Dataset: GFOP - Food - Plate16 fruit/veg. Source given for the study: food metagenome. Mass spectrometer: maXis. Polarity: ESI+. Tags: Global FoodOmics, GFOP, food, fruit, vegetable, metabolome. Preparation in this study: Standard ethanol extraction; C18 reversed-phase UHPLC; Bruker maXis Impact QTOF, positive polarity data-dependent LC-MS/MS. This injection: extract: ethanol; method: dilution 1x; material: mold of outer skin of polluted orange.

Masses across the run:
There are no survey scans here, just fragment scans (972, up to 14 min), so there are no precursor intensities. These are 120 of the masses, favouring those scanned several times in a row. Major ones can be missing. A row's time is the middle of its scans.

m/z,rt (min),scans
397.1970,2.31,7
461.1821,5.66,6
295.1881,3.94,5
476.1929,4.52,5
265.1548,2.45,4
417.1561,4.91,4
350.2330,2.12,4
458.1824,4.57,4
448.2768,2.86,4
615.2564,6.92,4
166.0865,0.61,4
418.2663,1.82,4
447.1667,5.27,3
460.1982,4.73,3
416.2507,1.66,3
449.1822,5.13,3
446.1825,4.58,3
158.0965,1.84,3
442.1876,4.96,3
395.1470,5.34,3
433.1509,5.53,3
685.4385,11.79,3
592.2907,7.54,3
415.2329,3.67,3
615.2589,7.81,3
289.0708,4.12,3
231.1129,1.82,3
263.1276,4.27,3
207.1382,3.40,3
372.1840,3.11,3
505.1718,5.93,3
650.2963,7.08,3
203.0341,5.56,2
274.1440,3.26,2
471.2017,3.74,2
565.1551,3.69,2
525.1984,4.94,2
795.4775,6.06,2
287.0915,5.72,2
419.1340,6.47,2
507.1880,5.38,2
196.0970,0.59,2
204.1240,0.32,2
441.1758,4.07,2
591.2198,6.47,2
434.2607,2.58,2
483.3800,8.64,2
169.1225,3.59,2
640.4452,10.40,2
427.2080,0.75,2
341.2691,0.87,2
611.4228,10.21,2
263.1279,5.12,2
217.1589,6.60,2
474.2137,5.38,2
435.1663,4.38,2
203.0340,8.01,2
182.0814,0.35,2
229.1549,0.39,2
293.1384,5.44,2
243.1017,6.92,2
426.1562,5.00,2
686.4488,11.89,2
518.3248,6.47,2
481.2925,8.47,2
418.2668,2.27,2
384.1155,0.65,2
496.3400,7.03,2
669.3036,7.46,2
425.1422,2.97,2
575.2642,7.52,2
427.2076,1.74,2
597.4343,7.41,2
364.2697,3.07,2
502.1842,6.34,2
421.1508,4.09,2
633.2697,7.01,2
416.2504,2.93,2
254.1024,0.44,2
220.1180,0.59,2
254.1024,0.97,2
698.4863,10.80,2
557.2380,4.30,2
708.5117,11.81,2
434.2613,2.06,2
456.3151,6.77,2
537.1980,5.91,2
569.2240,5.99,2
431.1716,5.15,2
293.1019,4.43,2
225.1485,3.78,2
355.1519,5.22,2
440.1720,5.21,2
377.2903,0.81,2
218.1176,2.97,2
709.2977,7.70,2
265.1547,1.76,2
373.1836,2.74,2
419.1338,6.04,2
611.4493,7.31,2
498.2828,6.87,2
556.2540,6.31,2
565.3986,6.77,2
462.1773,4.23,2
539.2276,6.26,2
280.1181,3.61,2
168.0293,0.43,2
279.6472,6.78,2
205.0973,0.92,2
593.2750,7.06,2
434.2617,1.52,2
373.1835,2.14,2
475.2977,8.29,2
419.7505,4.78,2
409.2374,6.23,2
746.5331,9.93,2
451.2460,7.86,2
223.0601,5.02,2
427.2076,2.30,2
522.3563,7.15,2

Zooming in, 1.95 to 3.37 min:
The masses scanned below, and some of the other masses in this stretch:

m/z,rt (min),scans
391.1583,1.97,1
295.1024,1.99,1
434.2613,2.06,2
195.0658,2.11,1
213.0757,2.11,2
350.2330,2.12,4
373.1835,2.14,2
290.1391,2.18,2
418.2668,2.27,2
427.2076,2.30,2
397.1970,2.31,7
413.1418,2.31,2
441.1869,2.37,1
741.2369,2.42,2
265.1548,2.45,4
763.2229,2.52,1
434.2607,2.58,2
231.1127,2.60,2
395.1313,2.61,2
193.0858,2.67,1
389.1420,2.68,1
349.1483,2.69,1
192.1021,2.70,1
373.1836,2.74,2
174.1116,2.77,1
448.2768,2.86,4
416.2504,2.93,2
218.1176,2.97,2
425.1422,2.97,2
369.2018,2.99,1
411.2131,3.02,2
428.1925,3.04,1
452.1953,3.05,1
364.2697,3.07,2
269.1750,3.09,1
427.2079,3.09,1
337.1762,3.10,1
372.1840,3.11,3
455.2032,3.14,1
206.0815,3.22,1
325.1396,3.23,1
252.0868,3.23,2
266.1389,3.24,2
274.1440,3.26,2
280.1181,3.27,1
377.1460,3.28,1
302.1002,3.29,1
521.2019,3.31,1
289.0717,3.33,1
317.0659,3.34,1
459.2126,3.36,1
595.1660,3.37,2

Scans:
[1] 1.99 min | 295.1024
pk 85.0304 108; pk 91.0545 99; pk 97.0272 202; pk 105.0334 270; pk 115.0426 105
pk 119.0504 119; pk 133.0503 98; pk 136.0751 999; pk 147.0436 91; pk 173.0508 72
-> Best ion formula, uncertain: C11H19O9+. This spectrum alone may not be enough to confirm it. Some main peaks are unassigned, so the spectrum may be mixed.

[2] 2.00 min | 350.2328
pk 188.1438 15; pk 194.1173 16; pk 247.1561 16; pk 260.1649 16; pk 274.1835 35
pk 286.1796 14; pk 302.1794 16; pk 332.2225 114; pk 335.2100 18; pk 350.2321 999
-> The ion is C20H32NO4+. Estimated probability 0.98.
Peak assignments:
  188.1438: C13H18N+
  194.1173: C11H16NO2+
  247.1561: C15H21NO2+•
  260.1649: C16H22NO2+ loss of C4H10O2
  286.1796: C18H24NO2+
  332.2225: C20H30NO3+ loss of H2O
  335.2100: C19H29NO4+•
  350.2321: precursor

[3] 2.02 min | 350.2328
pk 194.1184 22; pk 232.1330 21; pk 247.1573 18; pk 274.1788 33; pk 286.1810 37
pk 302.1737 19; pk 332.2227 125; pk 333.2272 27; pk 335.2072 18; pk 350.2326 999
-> The ion is C20H32NO4+. Estimated probability 0.98.
Peak assignments:
  194.1184: C11H16NO2+
  232.1330: C14H18NO2+
  247.1573: C15H21NO2+•
  286.1810: C18H24NO2+
  332.2227: C20H30NO3+ loss of H2O
  350.2326: precursor

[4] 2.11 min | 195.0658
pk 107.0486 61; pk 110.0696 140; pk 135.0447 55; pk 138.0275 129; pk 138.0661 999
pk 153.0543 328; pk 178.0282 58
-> Best ion formula, uncertain: C10H11O4+. This ion alone may not settle the call.

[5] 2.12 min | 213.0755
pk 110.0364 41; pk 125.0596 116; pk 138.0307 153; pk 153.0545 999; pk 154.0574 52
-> Ion C10H13O5+, likely [M+H]+ of C10H12O5; structure open. Estimated probability 0.91.
Ranked candidates for C10H12O5 [M+H]+:
  Asperlin, CC(=O)OC1C=CC(=O)OC1C1OC1C (36%)
  (5-oxo-4,10-dioxatricyclo[5.2.1.02,6]decan-8-yl) acetate, CC(=O)OC1CC2OC1C1C(=O)OCC21 (4%)
  CC(=O)OC1CC2OC(=O)CC2C1C=O (3%)
  something else (57%)
Peak assignments:
  125.0596: C7H9O2+ loss of C3H4O3
  138.0307: C7H6O3+•
  153.0545: C8H9O3+ loss of C2H4O2

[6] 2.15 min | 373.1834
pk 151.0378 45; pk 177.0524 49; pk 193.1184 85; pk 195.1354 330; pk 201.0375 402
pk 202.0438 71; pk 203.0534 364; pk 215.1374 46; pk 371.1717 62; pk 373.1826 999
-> Ion C16H30NaO8+, likely [M+Na]+ of C16H30O8; structure open. Estimated probability 0.95.
Peak assignments:
  195.1354: C10H20NaO2+
  201.0375: C6H10NaO6+
  203.0534: C6H12NaO6+
  373.1826: precursor

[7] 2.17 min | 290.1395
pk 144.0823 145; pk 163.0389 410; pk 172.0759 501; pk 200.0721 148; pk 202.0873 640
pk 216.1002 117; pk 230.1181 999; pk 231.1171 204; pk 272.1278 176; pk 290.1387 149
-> Precursor loses H2O to 272.1278, C2H4O2 to 230.1181, C6H10O4 to 144.0823.

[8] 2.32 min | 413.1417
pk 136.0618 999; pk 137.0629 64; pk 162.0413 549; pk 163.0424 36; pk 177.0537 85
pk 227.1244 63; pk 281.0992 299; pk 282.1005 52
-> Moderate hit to N6-Threonylcarbamoyladenosine, CC(O)C(NC(=O)Nc1ncnc2c1ncn2C1OC(CO)C(O)C1O)C(=O)O; C15H20N6O8 as [M+H]+. The formula is firmer than the structure.
Peak assignments:
  136.0618: C5H6N5+
  162.0413: C6H4N5O+
  281.0992: C10H13N6O4+

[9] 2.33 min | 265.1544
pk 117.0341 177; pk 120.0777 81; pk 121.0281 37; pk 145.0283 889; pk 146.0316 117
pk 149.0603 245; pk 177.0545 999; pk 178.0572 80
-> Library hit: Feruloylputrescine; C14H20N2O3; [M+H]+; COc1cc(C=CC(=O)NCCCCN)ccc1O.
Peak assignments:
  117.0341: C8H5O+
  145.0283: C9H5O2+
  149.0603: C9H9O2+
  177.0545: C10H9O3+ feruloyl acylium

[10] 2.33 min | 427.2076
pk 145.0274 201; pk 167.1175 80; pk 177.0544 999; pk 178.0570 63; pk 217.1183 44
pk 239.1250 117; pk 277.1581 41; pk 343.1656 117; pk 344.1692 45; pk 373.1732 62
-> Ion C20H31N2O8+, likely [M+H]+ of C20H30N2O8; structure open. Estimated probability 0.93. Class: Cinnamic acids and derivatives.
Ranked candidates for C20H30N2O8 [M+H]+:
  COc1cc(C=CC(=O)NCCCCNCC(=O)C(O)C(O)C(O)CO)ccc1O (in silico) (21%)
  something else (79%)
Peak assignments:
  145.0274: C9H5O2+
  167.1175: C9H15N2O+
  177.0544: C10H9O3+
  217.1183: C9H17N2O4+
  343.1656: C19H23N2O4+

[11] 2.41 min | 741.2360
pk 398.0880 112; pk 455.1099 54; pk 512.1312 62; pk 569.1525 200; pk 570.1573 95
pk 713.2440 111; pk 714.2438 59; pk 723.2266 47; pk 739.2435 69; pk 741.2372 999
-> Formula only (level 4): C40H30F2N8O5, [M+H]+.
Peak assignments:
  398.0880: C21H12N5O4+
  713.2440: C39H31F2N8O4+ loss of CO
  723.2266: C40H29F2N8O4+ loss of H2O
  741.2372: precursor

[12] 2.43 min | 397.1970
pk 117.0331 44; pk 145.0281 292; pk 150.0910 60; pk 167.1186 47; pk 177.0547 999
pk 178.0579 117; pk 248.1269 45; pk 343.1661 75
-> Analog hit: Feruloylputrescine | COc1cc(C=CC(=O)NCCCCN)ccc1O | [M+H]+ | delta +132.0423 | +C5H8O4. So [M+H]+ of C19H28N2O7. The formula is firmer than the structure.
Peak assignments:
  117.0331: C8H5O+
  145.0281: C9H5O2+
  177.0547: C10H9O3+

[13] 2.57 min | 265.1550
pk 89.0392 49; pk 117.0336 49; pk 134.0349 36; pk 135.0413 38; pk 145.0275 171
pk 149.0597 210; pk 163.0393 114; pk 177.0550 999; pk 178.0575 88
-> Tentatively Feruloylputrescine, COc1cc(C=CC(=O)NCCCCN)ccc1O (C14H20N2O3, [M+H]+). Estimated probability 0.63.
Ranked candidates for C14H20N2O3 [M+H]+:
  Feruloylputrescine, COc1cc(C=CC(=O)NCCCCN)ccc1O (63%)
  something else (37%)
Peak assignments:
  89.0392: C7H5+
  117.0336: C8H5O+
  145.0275: C9H5O2+
  149.0597: C9H9O2+
  163.0393: C9H7O3+
  177.0550: C10H9O3+ loss of C4H12N2

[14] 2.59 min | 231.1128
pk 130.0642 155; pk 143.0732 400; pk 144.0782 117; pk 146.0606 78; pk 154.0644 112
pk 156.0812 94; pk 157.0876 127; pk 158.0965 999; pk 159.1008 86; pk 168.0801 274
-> [M+H]+, C13H14N2O2, CC1NC(C(=O)O)Cc2c1[nH]c1ccccc21, Tetrahydroharman-3-carboxylic acid [level 2].
Peak assignments:
  130.0642: C9H8N+ indolylmethyl (quinolinium)
  143.0732: C10H9N+•
  146.0606: C9H8NO+ loss of C4H7NO
  154.0644: C11H8N+ loss of C2H7NO2
  156.0812: C11H10N+ loss of C2H5NO2
  158.0965: C11H12N+ loss of C2H3NO2
  168.0801: C12H10N+ loss of CH5NO2

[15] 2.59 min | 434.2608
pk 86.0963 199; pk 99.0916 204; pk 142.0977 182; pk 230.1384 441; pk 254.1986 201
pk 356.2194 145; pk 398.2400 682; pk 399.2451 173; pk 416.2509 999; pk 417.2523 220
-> Best ion formula, uncertain: C18H36N5O7+. Estimated probability 0.53.
Peak assignments:
  86.0963: C5H12N+
  99.0916: C5H11N2+
  142.0977: C6H12N3O+
  230.1384: C11H20NO4+
  398.2400: C18H32N5O5+ loss of 2 H2O
  416.2509: C18H34N5O6+ loss of H2O

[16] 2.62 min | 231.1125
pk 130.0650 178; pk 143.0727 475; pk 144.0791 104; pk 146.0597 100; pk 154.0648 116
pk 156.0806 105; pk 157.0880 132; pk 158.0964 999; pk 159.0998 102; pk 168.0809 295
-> [M+H]+ of Tetrahydroharman-3-carboxylic acid (C13H14N2O2); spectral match. c12c([nH]c3ccccc13)C(C)NC(C(=O)O)C2.
Peak assignments:
  130.0650: C9H8N+ indolylmethyl (quinolinium)
  143.0727: C10H9N+•
  146.0597: C9H8NO+ loss of C4H7NO
  154.0648: C11H8N+ loss of C2H7NO2
  156.0806: C11H10N+ loss of C2H5NO2
  157.0880: C11H11N+•
  158.0964: C11H12N+ loss of C2H3NO2
  168.0809: C12H10N+ loss of CH5NO2

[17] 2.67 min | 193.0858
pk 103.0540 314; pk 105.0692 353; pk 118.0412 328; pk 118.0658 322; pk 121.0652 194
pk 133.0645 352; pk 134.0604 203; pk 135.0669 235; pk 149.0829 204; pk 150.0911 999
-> The ion is C11H13O3+.

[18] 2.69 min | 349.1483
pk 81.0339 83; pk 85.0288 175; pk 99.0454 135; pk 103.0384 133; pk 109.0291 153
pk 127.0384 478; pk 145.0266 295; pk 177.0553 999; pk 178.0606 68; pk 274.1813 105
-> Small ions: 85.0288 C4H5O2+, 81.0339 C5H5O+.

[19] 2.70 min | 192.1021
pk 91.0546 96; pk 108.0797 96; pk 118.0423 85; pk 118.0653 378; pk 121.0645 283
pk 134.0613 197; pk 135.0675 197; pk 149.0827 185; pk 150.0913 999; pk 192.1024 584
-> The ion is C11H14NO2+. Estimated probability 1.00.
Peak assignments:
  91.0546: C7H7+
  118.0653: C8H8N+ loss of C3H6O2
  121.0645: C8H9O+ loss of C3H5NO
  135.0675: C8H9NO+•
  149.0827: C9H11NO+•
  150.0913: C9H12NO+ loss of C2H2O
  192.1024: precursor

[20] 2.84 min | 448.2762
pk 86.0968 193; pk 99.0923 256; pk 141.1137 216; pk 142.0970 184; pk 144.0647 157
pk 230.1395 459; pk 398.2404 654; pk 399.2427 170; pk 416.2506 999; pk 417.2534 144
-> Best ion formula, uncertain: C19H38N5O7+. Estimated probability 0.61.
Peak assignments:
  86.0968: C5H12N+
  99.0923: C5H11N2+
  141.1137: C6H13N4+
  142.0970: C6H12N3O+
  144.0647: C6H10NO3+
  398.2404: C18H32N5O5+
  416.2506: C18H34N5O6+ loss of CH4O

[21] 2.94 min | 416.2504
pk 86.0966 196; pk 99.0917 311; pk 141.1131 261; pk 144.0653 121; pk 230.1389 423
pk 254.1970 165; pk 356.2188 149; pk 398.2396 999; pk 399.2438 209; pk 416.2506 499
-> Best ion formula, uncertain: C18H34N5O6+. Estimated probability 0.54.
Peak assignments:
  86.0966: C5H12N+
  99.0917: C5H11N2+
  141.1131: C6H13N4+
  144.0653: C6H10NO3+
  230.1389: C11H20NO4+
  254.1970: C12H24N5O+
  356.2188: C17H30N3O5+ loss of CH4N2O
  398.2396: C18H32N5O5+ loss of H2O
  416.2506: precursor

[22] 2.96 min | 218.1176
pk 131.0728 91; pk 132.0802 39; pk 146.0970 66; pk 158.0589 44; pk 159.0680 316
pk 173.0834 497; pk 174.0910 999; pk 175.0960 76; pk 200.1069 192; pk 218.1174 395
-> Level 3: related to the [M]+ ion of Pycnarrhine, COc1cc2c(cc1O)C=[N+](C)CC2, with +C2H2 (+26.0157 Da). That gives C13H16NO2+. The formula is firmer than the structure.
Peak assignments:
  132.0802: C9H10N+ loss of C4H6O2
  146.0970: C10H12N+ loss of C3H4O2
  159.0680: C10H9NO+•
  173.0834: C11H11NO+•
  174.0910: C11H12NO+ loss of C2H4O
  218.1174: precursor

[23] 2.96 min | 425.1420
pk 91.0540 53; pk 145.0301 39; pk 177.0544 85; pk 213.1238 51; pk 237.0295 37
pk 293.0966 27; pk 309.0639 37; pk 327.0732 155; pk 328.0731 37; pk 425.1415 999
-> Small ions: 91.0540 C7H7+. Often a marker: 91.0540 (benzyl or tropylium); isomers are possible.

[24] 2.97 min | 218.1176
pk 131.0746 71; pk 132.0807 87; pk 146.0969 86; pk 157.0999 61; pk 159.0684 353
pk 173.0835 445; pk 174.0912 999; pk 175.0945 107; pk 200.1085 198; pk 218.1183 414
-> Ion C13H16NO2+, likely [M+H]+ of C13H15NO2; structure open. Estimated probability 0.95.
Ranked candidates for C13H15NO2 [M+H]+:
  CC(O)Cc1cc(=O)c2ccccc2n1C (in silico) (16%)
  something else (84%)
Peak assignments:
  132.0807: C9H10N+ loss of C4H6O2
  146.0969: C10H12N+ loss of C3H4O2
  159.0684: C10H9NO+•
  173.0835: C11H11NO+•
  174.0912: C11H12NO+ loss of C2H4O
  218.1183: precursor

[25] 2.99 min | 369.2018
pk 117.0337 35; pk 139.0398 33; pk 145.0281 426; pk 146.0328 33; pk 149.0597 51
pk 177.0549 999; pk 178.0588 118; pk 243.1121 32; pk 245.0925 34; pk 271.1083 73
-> Best ion formula, uncertain: C18H29N2O6+. Estimated probability 0.58.
Peak assignments:
  145.0281: C9H5O2+
  149.0597: C9H9O2+
  177.0549: C10H9O3+
  271.1083: C15H15N2O3+

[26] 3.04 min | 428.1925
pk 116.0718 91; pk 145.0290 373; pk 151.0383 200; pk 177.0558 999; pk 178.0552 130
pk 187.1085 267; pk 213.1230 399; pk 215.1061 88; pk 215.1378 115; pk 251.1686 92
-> Best ion formula, uncertain: C20H30NO9+. A better scan would help confirm this.

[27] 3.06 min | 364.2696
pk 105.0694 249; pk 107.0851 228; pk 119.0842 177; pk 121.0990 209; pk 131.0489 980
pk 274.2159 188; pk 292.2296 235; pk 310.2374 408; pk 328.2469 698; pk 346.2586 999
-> Ion C18H38NO6+, likely [M+H]+ of C18H37NO6; structure open. Estimated probability 0.95.
Ranked candidates for C18H37NO6 [M+H]+:
  OCCCC(O)CCCCCCCCC(O)C1NC(CO)C(O)C1O (22%)
  OCCCC(O)C(O)CCCCCCCCC1NC(CO)C(O)C1O (3%)
  OCCCCC(O)CCC(O)CCCCCC1NC(CO)C(O)C1O (in silico) (3%)
  OCCCCC(O)CCCCCCCC(O)C1NC(CO)C(O)C1O (in silico) (3%)
  something else (69%)
Peak assignments:
  105.0694: C8H9+
  107.0851: C8H11+
  131.0489: C9H7O+
  274.2159: C18H28NO+
  310.2374: C18H32NO3+ loss of 3 H2O
  346.2586: C18H36NO5+ loss of H2O

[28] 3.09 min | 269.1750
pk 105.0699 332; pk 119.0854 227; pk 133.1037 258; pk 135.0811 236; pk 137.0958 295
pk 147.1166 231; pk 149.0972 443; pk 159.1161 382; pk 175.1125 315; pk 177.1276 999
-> The ion is C15H25O4+. Estimated probability 0.99.
Peak assignments:
  105.0699: C8H9+
  119.0854: C9H11+
  135.0811: C9H11O+
  137.0958: C9H13O+
  147.1166: C11H15+
  159.1161: C12H15+
  175.1125: C12H15O+
  177.1276: C12H17O+ loss of C3H8O3

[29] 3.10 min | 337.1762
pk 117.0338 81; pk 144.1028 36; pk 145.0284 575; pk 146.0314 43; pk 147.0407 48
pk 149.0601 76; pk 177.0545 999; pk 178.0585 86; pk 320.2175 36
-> Ion C17H25N2O5+, likely [M+H]+ of C17H24N2O5; structure open. Estimated probability 0.94.
Ranked candidates for C17H24N2O5 [M+H]+:
  COc1cc(C=CC(=O)NCCCNCCCC(=O)O)ccc1O (in silico) (21%)
  something else (79%)
Peak assignments:
  117.0338: C8H5O+
  145.0284: C9H5O2+
  147.0407: C4H7N2O4+
  149.0601: C9H9O2+
  177.0545: C10H9O3+

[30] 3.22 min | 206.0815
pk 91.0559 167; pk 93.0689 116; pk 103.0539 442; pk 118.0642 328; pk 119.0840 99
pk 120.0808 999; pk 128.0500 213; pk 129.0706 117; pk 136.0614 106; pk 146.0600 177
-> Ion C11H12NO3+, likely [M+H]+ of C11H11NO3; structure open. A better scan would help confirm this. Estimated probability 0.75.
Peak assignments:
  93.0689: C7H9+
  103.0539: C8H7+
  118.0642: C8H8N+ loss of C3H4O3
  120.0808: C8H10N+ loss of C3H2O3
  128.0500: C9H6N+ loss of C2H6O3
  129.0706: C10H9+ loss of CH3NO3
  146.0600: C9H8NO+ loss of C2H4O2

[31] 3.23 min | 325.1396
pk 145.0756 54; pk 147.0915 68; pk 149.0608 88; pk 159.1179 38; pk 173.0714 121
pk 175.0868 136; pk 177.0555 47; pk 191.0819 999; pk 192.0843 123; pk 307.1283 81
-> Likely Quinoxalinedione + 2Methyl +, Cc1cc2[nH]c(=O)c(=O)n(CC(O)C(O)C(O)CO)c2cc1C (C15H20N2O6, [M+H]+). Estimated probability 0.76.
Ranked candidates for C15H20N2O6 [M+H]+:
  Quinoxalinedione + 2Methyl +, Cc1cc2[nH]c(=O)c(=O)n(CC(O)C(O)C(O)CO)c2cc1C (76%)
  Cc1cc2[nH]c(=O)c(=O)[nH]c2c(CC(O)C(O)C(O)CO)c1C (5%)
  something else (19%)
Peak assignments:
  145.0756: C9H9N2+
  147.0915: C9H11N2+
  173.0714: C10H9N2O+
  175.0868: C10H11N2O+
  177.0555: C10H9O3+
  191.0819: C10H11N2O2+
  307.1283: C15H19N2O5+ loss of H2O

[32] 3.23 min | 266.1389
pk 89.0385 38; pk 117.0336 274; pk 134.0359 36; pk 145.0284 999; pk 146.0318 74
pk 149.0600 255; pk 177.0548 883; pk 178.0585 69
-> The ion is C14H20NO4+. Estimated probability 1.00.
Peak assignments:
  117.0336: C8H5O+
  145.0284: C9H5O2+
  149.0600: C9H9O2+
  177.0548: C10H9O3+ loss of C4H11NO

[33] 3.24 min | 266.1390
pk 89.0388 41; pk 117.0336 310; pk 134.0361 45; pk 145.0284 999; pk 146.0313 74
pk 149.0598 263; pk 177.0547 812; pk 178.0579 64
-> The ion is C14H20NO4+. Estimated probability 1.00. Class: Cinnamic acids and derivatives.
Peak assignments:
  89.0388: C7H5+
  117.0336: C8H5O+
  145.0284: C9H5O2+
  149.0598: C9H9O2+
  177.0547: C10H9O3+ loss of C4H11NO

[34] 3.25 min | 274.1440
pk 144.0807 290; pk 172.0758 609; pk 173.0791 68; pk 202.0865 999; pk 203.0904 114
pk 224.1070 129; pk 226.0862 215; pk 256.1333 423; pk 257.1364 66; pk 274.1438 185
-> Ion C16H20NO3+, likely [M+H]+ of C16H19NO3; structure open. Estimated probability 0.93.
Ranked candidates:
  COc1c(CC2OC2(C)C)c(=O)n(C)c2ccccc12 as [M+H]+ (14%)
  Edulinine, COc1c(CC(O)C(C)(C)O)c(=O)n(C)c2ccccc12 as [M+H-H2O]+ (11%)
  Orijanone, COc1c(CC(=O)C(C)C)c(=O)n(C)c2ccccc12 as [M+H]+ (11%)
  COc1c2c(nc3c(C)cccc13)OC(C(C)(C)O)C2 as [M+H]+ (in silico) (6%)
  something else (58%)
Peak assignments:
  144.0807: C10H10N+
  172.0758: C11H10NO+
  202.0865: C12H12NO2+ loss of C4H8O
  224.1070: C15H14NO+
  226.0862: C14H12NO2+
  256.1333: C16H18NO2+ loss of H2O
  274.1438: precursor

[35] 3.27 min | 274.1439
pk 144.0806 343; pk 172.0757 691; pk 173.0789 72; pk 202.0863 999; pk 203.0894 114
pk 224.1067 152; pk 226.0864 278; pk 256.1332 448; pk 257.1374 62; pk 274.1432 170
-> Ion C16H20NO3+, likely [M+H]+ of C16H19NO3; structure open. Estimated probability 0.93.
Ranked candidates:
  COc1c(CC2OC2(C)C)c(=O)n(C)c2ccccc12 as [M+H]+ (14%)
  Edulinine, COc1c(CC(O)C(C)(C)O)c(=O)n(C)c2ccccc12 as [M+H-H2O]+ (11%)
  Orijanone, COc1c(CC(=O)C(C)C)c(=O)n(C)c2ccccc12 as [M+H]+ (11%)
  COc1c2c(nc3c(C)cccc13)OC(C(C)(C)O)C2 as [M+H]+ (in silico) (6%)
  something else (58%)
Peak assignments:
  144.0806: C10H10N+
  172.0757: C11H10NO+
  202.0863: C12H12NO2+ loss of C4H8O
  224.1067: C15H14NO+
  226.0864: C14H12NO2+
  256.1332: C16H18NO2+ loss of H2O
  274.1432: precursor

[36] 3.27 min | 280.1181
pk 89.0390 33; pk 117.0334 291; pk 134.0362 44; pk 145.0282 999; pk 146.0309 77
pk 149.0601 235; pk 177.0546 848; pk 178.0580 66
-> The ion is C14H18NO5+. Estimated probability 1.00.
Peak assignments:
  117.0334: C8H5O+
  145.0282: C9H5O2+
  149.0601: C9H9O2+
  177.0546: C10H9O3+

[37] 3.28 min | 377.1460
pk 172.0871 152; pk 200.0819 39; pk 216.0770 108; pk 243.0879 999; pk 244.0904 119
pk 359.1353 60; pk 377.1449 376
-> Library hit: Riboflavin; C17H20N4O6; [M+H]+; Cc1cc2nc3c(=O)[nH]c(=O)nc-3n(CC(O)C(O)C(O)CO)c2cc1C.
Peak assignments:
  172.0871: C10H10N3+
  200.0819: C11H10N3O+
  243.0879: C12H11N4O2+
  359.1353: C17H19N4O5+ loss of H2O
  377.1449: precursor

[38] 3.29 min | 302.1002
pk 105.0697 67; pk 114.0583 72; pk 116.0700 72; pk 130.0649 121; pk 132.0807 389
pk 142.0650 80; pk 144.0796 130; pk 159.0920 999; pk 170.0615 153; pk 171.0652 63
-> The ion is C14H17NNaO5+. This ion alone may not settle the call. Some main peaks are unassigned, so the spectrum may be mixed.

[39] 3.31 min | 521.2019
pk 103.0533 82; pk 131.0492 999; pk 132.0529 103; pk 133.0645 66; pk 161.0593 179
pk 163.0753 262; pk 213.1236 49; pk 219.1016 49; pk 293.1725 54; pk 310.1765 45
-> The ion is C26H33O11+. Estimated probability 1.00.
Peak assignments:
  103.0533: C8H7+
  131.0492: C9H7O+
  133.0645: C9H9O+
  161.0593: C10H9O2+
  163.0753: C10H11O2+
  219.1016: C13H15O3+

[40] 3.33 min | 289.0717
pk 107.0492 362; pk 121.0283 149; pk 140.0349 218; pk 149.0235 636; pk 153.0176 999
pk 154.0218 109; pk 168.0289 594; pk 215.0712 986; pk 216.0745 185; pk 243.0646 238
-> Tentatively Dihydrokaempferol, O=C1c2c(O)cc(O)cc2OC(c2ccc(O)cc2)C1O (C15H12O6, [M+H]+). Estimated probability 0.70.
Ranked candidates for C15H12O6 [M+H]+:
  Dihydrokaempferol, O=C1c2c(O)cc(O)cc2OC(c2ccc(O)cc2)C1O (70%)
  something else (30%)
Peak assignments:
  107.0492: C7H7O+
  121.0283: C7H5O2+
  149.0235: C8H5O3+
  153.0176: C7H5O4+
  215.0712: C13H11O3+ loss of C2H2O3
  243.0646: C14H11O4+ loss of CH2O2

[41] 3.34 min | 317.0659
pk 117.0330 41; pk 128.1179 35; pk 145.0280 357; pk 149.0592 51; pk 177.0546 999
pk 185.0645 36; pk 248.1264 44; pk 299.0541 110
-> The ion is C16H13O7+. Estimated probability 0.95.
Peak assignments:
  117.0330: C8H5O+
  145.0280: C9H5O2+
  149.0592: C9H9O2+
  177.0546: C10H9O3+
  299.0541: C16H11O6+ loss of H2O

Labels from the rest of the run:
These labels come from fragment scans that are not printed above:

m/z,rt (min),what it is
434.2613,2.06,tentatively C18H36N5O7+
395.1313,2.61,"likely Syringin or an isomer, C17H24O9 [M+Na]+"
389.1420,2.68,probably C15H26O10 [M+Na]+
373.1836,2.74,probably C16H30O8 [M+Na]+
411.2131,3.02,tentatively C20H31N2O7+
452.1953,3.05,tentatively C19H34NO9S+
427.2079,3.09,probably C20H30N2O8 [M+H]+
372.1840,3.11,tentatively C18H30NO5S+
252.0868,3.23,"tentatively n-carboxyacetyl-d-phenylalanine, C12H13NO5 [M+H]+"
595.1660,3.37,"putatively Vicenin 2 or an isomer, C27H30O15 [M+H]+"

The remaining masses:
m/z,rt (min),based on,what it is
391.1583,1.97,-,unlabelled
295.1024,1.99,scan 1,tentatively C11H19O9+ (the spectrum may be mixed)
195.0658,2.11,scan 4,tentatively C10H11O4+
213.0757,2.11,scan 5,probably C10H12O5 [M+H]+
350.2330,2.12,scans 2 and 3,C20H32NO4+
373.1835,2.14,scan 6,probably C16H30O8 [M+Na]+
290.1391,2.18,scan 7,unlabelled
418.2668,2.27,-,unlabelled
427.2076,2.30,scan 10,probably C20H30N2O8 [M+H]+
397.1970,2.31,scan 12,probably C19H28N2O7 [M+H]+
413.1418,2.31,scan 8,"tentatively N6-Threonylcarbamoyladenosine or an isomer, C15H20N6O8 [M+H]+"
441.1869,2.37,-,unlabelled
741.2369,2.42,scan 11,probably C40H30F2N8O5 [M+H]+
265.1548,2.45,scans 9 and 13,"putatively Feruloylputrescine, C14H20N2O3 [M+H]+"
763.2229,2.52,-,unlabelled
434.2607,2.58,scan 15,tentatively C18H36N5O7+
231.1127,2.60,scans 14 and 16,"putatively Tetrahydroharman-3-carboxylic acid, C13H14N2O2 [M+H]+"
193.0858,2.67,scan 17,probably C11H13O3+
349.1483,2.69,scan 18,unlabelled
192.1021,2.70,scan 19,C11H14NO2+
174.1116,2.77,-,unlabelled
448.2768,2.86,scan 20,tentatively C19H38N5O7+
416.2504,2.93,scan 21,tentatively C18H34N5O6+
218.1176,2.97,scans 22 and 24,probably C13H15NO2 [M+H]+
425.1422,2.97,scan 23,unlabelled
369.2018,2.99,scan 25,tentatively C18H29N2O6+
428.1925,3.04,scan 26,tentatively C20H30NO9+
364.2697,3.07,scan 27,probably C18H37NO6 [M+H]+
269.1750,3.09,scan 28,C15H25O4+
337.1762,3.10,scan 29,probably C17H24N2O5 [M+H]+
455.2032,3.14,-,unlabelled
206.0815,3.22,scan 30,probably C11H11NO3 [M+H]+
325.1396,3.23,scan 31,"likely Quinoxalinedione + 2Methyl +, C15H20N2O6 [M+H]+"
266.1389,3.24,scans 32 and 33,C14H20NO4+
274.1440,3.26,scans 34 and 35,probably C16H19NO3 [M+H]+
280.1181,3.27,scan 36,C14H18NO5+
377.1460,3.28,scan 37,"putatively Riboflavin, C17H20N4O6 [M+H]+"
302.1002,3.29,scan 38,probably C14H17NNaO5+ (the spectrum may be mixed)
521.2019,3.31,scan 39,C26H33O11+
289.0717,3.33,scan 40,"tentatively Dihydrokaempferol, C15H12O6 [M+H]+"
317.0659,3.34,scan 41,C16H13O7+
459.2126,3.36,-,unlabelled